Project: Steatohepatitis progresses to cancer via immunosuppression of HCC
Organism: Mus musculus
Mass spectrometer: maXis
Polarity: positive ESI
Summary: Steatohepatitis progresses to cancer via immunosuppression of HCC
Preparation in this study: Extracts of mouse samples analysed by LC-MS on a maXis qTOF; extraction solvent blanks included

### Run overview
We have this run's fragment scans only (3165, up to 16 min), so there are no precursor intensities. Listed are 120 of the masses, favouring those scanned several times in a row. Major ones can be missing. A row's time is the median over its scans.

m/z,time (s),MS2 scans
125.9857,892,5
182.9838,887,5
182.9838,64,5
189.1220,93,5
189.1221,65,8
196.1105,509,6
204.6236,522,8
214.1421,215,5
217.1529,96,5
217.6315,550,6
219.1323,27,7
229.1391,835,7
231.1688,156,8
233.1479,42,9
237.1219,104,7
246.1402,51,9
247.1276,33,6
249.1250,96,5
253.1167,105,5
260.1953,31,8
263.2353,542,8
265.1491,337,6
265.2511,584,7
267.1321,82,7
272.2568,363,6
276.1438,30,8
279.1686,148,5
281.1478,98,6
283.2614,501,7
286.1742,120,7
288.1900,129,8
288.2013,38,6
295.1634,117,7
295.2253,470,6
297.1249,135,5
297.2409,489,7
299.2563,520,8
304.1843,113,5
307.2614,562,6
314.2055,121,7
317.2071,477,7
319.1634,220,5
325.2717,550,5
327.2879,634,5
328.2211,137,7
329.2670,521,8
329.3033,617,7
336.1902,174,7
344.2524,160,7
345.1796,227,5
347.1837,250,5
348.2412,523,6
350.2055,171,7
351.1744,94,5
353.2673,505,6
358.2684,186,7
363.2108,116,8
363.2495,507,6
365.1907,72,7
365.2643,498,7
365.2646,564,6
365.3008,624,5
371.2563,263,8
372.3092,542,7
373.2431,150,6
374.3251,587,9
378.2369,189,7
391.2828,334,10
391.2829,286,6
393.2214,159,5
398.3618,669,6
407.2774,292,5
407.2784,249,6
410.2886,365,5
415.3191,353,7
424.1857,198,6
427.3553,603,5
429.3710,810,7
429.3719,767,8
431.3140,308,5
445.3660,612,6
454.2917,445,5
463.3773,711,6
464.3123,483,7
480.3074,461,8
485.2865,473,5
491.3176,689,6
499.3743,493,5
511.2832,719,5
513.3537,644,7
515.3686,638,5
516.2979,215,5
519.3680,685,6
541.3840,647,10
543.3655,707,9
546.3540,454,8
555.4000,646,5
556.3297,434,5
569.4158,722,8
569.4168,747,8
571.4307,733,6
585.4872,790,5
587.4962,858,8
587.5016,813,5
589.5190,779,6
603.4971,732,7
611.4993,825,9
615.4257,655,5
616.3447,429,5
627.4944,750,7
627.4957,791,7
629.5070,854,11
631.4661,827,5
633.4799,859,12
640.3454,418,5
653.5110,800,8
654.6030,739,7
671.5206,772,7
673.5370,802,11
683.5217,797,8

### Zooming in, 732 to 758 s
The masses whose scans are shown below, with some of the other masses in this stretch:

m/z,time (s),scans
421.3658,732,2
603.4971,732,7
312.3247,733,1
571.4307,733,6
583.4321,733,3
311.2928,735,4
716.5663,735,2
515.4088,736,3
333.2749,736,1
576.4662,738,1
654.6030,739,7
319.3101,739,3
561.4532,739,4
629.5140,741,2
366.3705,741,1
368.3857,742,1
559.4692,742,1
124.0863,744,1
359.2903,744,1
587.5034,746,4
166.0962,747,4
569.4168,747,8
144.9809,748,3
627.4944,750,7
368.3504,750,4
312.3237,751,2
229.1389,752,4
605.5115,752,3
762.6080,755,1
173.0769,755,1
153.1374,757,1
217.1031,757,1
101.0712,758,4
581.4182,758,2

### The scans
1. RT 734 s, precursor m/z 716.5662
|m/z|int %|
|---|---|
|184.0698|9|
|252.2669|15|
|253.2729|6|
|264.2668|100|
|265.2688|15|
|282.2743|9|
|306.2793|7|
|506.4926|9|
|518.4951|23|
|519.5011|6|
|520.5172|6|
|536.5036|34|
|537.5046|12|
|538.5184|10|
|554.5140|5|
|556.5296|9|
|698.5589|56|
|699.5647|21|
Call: [M+H]+ of C40H77NO9. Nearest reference: HexCer 34:1;O3; the fit is partial. Only the total of carbons and double bonds is known.
Peaks:
264.2668: C18H34N+
506.4926: C33H64NO2+

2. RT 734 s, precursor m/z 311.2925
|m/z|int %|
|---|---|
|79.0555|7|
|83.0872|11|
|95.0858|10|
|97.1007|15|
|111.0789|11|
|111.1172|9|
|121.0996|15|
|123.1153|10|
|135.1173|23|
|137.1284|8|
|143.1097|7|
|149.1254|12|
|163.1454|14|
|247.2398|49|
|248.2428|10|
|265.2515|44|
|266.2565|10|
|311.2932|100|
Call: Likely formula C20H38O2 ([M+H]+, ion C20H39O2+).
Peaks:
95.0858: C7H11+
97.1007: C7H13+
111.0789: C7H11O+
111.1172: C8H15+
121.0996: C9H13+
123.1153: C9H15+
135.1173: C10H15+
247.2398: C18H31+
265.2515: C18H33O+
311.2932: C20H39O2+ precursor

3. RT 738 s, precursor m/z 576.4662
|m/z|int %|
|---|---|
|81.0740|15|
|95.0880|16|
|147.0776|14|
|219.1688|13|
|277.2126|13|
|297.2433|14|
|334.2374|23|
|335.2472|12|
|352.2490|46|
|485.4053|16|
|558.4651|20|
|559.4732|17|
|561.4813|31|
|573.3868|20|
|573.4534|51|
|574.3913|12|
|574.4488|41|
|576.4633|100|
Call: Tentative composition C32H66NO5S+. This scan alone may not settle the call.

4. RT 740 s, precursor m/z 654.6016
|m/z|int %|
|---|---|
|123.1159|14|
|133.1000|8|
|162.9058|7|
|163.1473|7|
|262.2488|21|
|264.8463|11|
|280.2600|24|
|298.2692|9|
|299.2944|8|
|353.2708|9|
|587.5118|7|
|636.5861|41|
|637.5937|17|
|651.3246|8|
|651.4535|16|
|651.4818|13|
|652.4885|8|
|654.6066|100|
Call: Small ions: 163.1473 C12H19+, 123.1159 C9H15+. Formula: undetermined. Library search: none.

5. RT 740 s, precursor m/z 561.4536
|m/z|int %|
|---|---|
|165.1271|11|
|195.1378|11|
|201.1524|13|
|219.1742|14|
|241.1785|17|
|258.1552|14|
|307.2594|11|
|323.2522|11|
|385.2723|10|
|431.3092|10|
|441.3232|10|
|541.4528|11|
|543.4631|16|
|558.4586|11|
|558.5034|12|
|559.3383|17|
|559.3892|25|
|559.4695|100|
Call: Formula: undetermined. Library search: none.

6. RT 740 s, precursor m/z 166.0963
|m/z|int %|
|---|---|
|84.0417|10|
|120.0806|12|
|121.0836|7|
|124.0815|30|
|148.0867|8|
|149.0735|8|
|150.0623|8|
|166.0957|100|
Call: Tentative composition C8H12N3O+. This scan alone may not settle the call.

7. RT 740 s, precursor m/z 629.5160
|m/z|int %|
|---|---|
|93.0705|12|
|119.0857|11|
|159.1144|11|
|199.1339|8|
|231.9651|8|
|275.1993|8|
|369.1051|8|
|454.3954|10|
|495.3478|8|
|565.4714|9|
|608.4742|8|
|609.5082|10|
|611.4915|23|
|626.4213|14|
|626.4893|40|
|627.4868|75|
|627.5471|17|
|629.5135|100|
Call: Neutral losses: HF to 609.5082. Small ions: 119.0857 C9H11+, 93.0705 C7H9+. Formula: undetermined. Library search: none.

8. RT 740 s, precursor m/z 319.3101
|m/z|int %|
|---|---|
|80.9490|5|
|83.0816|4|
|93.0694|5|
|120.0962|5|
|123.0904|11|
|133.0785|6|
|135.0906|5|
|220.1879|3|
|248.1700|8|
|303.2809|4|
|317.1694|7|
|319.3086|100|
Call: Tentative composition C21H39N2+.

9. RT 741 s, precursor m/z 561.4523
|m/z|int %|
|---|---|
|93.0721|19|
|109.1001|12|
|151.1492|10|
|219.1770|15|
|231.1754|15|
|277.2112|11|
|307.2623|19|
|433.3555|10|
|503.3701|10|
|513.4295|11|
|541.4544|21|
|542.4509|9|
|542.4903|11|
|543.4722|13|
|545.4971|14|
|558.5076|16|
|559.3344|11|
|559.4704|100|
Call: Formula: undetermined. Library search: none.

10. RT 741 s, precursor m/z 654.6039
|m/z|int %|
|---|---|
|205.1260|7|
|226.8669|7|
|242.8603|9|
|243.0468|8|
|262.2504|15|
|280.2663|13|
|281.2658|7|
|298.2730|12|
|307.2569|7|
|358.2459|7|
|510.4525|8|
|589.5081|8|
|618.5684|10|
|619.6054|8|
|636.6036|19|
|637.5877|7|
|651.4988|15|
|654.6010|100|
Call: Tentative composition C40H80NO5+. This scan alone may not settle the call.

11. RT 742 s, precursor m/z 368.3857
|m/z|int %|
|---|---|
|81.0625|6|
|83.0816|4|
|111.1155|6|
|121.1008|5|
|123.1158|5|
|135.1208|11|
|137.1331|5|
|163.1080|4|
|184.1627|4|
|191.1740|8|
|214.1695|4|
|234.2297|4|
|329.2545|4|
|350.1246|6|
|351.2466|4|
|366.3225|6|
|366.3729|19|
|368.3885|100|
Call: Tentative composition C24H50NO+.

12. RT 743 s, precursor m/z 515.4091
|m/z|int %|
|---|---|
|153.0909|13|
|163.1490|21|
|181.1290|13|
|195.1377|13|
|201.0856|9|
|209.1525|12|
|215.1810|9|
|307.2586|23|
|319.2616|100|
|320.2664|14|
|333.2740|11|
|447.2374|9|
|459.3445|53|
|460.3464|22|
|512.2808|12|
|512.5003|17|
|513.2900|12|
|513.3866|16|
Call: Tentative composition C33H55O4+. This scan alone may not settle the call.
Peaks:
153.0909: C9H13O2+
195.1377: C12H19O2+
209.1525: C13H21O2+
319.2616: C21H35O2+
459.3445: C29H47O4+

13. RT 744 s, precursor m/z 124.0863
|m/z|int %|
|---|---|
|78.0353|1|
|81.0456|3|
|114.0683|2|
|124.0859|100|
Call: Likely formula C6H9N3 ([M+H]+, ion C6H10N3+).
Peaks:
81.0456: C4H5N2+
124.0859: C6H10N3+ precursor
Possible structures for C6H9N3 [M+H]+ (probability):
0.24 Ampyzine, CN(C)c1cnccn1
0.05 3-(1H-imidazol-2-yl)prop-1-en-2-amine, C=C(N)Cc1ncc[nH]1
0.03 N,N-dimethylpyrimidin-2-amine, CN(C)c1ncccn1
0.68 none of these

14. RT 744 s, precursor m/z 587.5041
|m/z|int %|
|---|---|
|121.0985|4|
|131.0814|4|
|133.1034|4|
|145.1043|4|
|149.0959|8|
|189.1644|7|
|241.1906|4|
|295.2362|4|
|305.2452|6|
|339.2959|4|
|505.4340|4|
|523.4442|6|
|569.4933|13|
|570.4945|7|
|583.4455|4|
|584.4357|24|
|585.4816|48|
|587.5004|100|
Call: Tentative composition C38H67O4+. This scan alone may not settle the call.

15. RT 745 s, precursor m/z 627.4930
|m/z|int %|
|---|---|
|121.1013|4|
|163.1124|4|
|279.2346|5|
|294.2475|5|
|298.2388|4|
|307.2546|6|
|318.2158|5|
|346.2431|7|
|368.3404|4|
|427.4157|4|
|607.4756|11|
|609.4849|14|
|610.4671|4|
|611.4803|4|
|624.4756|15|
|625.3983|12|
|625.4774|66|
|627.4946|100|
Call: Tentative composition C40H67O5+. This scan alone may not settle the call.

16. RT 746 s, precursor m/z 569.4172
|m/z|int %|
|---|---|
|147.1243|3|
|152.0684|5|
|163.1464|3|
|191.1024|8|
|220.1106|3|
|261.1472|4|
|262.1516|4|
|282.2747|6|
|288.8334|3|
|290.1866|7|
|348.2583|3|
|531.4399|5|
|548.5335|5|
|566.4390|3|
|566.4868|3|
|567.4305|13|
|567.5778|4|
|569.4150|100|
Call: Small ions: 147.1243 C5H15N4O+. Formula: undetermined. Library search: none.

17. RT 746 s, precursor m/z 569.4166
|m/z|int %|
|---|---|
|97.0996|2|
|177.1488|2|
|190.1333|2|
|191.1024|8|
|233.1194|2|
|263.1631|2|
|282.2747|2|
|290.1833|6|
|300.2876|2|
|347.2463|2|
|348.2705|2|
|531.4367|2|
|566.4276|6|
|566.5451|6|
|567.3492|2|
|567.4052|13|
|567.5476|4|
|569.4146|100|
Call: Small ions: 97.0996 C7H13+. Formula: undetermined. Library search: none.

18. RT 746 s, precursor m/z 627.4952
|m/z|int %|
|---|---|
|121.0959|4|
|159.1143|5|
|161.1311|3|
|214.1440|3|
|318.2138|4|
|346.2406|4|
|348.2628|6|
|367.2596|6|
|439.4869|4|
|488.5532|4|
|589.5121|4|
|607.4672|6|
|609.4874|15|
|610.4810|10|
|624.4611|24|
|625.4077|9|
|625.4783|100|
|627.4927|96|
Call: Tentative composition C38H68NaO5+. This ion alone may not settle the call.

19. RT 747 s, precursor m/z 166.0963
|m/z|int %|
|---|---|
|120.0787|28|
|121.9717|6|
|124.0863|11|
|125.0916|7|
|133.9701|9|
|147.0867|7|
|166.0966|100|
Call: Ion formula C8H12N3O+; adduct and structure open. This scan alone may not settle the call.

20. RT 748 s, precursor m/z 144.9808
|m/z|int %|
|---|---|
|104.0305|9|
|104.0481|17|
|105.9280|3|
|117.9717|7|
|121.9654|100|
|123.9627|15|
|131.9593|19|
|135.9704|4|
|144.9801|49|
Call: Likely inorganic or metal-containing ion.

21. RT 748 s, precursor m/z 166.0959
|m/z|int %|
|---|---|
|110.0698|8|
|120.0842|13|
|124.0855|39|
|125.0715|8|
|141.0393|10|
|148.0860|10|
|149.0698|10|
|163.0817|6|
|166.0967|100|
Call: Likely formula C8H11N3O ([M+H]+, ion C8H12N3O+).
Peaks:
110.0698: C5H8N3+
124.0855: C6H10N3+
125.0715: C6H9N2O+
148.0860: C8H10N3+
149.0698: C8H9N2O+
166.0967: C8H12N3O+ precursor
Possible structures for C8H11N3O [M+H]+ (probability):
0.10 N-(2,4-diaminophenyl)acetamide, CC(=O)Nc1ccc(N)cc1N
0.90 none of these

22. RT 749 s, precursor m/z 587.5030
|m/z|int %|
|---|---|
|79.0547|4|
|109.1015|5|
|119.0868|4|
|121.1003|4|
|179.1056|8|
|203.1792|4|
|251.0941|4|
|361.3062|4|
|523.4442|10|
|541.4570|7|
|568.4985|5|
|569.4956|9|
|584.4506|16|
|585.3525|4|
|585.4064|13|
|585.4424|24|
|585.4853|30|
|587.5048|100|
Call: Tentative composition C38H67O4+. This scan alone may not settle the call.

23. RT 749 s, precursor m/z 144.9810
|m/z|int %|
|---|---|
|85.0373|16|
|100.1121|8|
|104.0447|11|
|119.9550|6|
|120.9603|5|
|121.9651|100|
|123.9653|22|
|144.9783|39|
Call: Likely inorganic or metal-containing ion.

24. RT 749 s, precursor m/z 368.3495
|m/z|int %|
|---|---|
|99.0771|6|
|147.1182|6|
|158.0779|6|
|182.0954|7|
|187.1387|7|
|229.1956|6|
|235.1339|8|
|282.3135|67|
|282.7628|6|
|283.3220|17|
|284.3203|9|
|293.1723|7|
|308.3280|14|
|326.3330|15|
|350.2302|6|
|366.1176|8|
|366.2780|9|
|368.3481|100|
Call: Ion formula C23H46NO2+; adduct and structure open.
Peaks:
282.3135: C19H40N+
308.3280: C21H42N+
368.3481: C23H46NO2+ precursor

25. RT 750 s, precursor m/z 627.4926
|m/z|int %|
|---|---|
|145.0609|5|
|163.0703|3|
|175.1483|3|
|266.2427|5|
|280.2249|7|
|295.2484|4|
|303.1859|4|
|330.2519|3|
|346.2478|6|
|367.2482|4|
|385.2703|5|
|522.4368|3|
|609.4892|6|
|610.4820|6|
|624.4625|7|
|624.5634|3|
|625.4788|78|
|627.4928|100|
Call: Tentative composition C38H68NaO5+. This ion alone may not settle the call.

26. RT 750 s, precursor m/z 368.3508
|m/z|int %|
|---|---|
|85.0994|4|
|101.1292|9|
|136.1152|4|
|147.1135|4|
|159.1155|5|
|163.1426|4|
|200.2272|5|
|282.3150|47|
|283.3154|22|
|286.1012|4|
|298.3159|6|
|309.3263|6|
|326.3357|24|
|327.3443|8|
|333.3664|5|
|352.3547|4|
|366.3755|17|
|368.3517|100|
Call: Ion formula C23H46NO2+; adduct and structure open.

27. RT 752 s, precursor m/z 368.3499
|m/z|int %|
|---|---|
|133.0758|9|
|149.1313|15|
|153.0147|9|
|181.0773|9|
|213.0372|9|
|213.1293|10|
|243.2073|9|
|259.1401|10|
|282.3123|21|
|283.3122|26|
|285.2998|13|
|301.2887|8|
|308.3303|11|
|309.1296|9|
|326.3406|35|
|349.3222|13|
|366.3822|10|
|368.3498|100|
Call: Tentative composition C23H46NO2+.

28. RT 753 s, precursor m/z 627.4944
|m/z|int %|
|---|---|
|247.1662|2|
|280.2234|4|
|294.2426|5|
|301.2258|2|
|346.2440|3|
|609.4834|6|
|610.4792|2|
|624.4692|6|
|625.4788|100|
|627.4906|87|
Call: Tentative composition C38H68NaO5+. This ion alone may not settle the call.

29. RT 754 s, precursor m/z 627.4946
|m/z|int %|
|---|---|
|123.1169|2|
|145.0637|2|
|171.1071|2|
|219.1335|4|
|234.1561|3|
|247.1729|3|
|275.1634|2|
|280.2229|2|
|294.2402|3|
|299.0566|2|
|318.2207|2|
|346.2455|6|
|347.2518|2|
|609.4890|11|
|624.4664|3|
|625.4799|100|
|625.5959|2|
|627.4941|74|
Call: Tentative composition C38H68NaO5+. This ion alone may not settle the call.

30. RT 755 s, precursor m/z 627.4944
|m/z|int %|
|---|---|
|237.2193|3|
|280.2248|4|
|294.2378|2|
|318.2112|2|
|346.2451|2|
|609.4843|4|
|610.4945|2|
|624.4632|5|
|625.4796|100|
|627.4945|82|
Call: Tentative composition C38H68NaO5+. This ion alone may not settle the call.

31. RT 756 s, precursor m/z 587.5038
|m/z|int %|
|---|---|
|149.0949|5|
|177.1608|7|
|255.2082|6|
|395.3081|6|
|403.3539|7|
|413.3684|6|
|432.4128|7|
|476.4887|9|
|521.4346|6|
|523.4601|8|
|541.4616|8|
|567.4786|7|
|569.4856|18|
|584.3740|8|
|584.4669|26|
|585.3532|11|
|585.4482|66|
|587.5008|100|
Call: Tentative composition C38H67O4+. This scan alone may not settle the call.

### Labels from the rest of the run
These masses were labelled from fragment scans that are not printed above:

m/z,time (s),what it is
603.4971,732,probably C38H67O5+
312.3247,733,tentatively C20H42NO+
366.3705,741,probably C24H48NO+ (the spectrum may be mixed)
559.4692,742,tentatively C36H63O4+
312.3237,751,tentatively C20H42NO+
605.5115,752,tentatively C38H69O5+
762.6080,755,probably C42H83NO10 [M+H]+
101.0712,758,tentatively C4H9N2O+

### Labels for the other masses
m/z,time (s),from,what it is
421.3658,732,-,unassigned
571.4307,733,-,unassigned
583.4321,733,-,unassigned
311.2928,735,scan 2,probably C20H38O2 [M+H]+
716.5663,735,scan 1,"tentatively HexCer 34:1;O3 or an isomer, C40H77NO9 [M+H]+"
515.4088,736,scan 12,tentatively C33H55O4+
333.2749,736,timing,probably [M+Na]+ of the molecule that gives 311.2928 (C20H38O2)
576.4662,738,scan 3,tentatively C32H66NO5S+
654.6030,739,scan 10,tentatively C40H80NO5+
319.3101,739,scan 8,tentatively C21H39N2+
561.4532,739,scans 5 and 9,unassigned
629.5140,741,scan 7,unassigned
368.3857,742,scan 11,tentatively C24H50NO+
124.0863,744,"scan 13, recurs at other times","probably C6H9N3 [M+H]+ (perhaps background, or a peak's tail)"
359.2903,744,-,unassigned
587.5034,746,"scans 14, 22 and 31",tentatively C38H67O4+
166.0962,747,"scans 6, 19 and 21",probably C8H11N3O [M+H]+
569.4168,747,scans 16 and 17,unassigned
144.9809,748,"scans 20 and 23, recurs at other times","probably an inorganic or metal-containing ion (perhaps background, or a peak's tail)"
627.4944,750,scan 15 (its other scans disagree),tentatively C40H67O5+
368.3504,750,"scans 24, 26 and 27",C23H46NO2+
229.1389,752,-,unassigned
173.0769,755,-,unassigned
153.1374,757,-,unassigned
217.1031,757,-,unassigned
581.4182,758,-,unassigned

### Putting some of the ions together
- At 735 s, 2 masses probably come from one molecule, C20H38O2: 311.2928 [M+H]+ and 333.2749 [M+Na]+.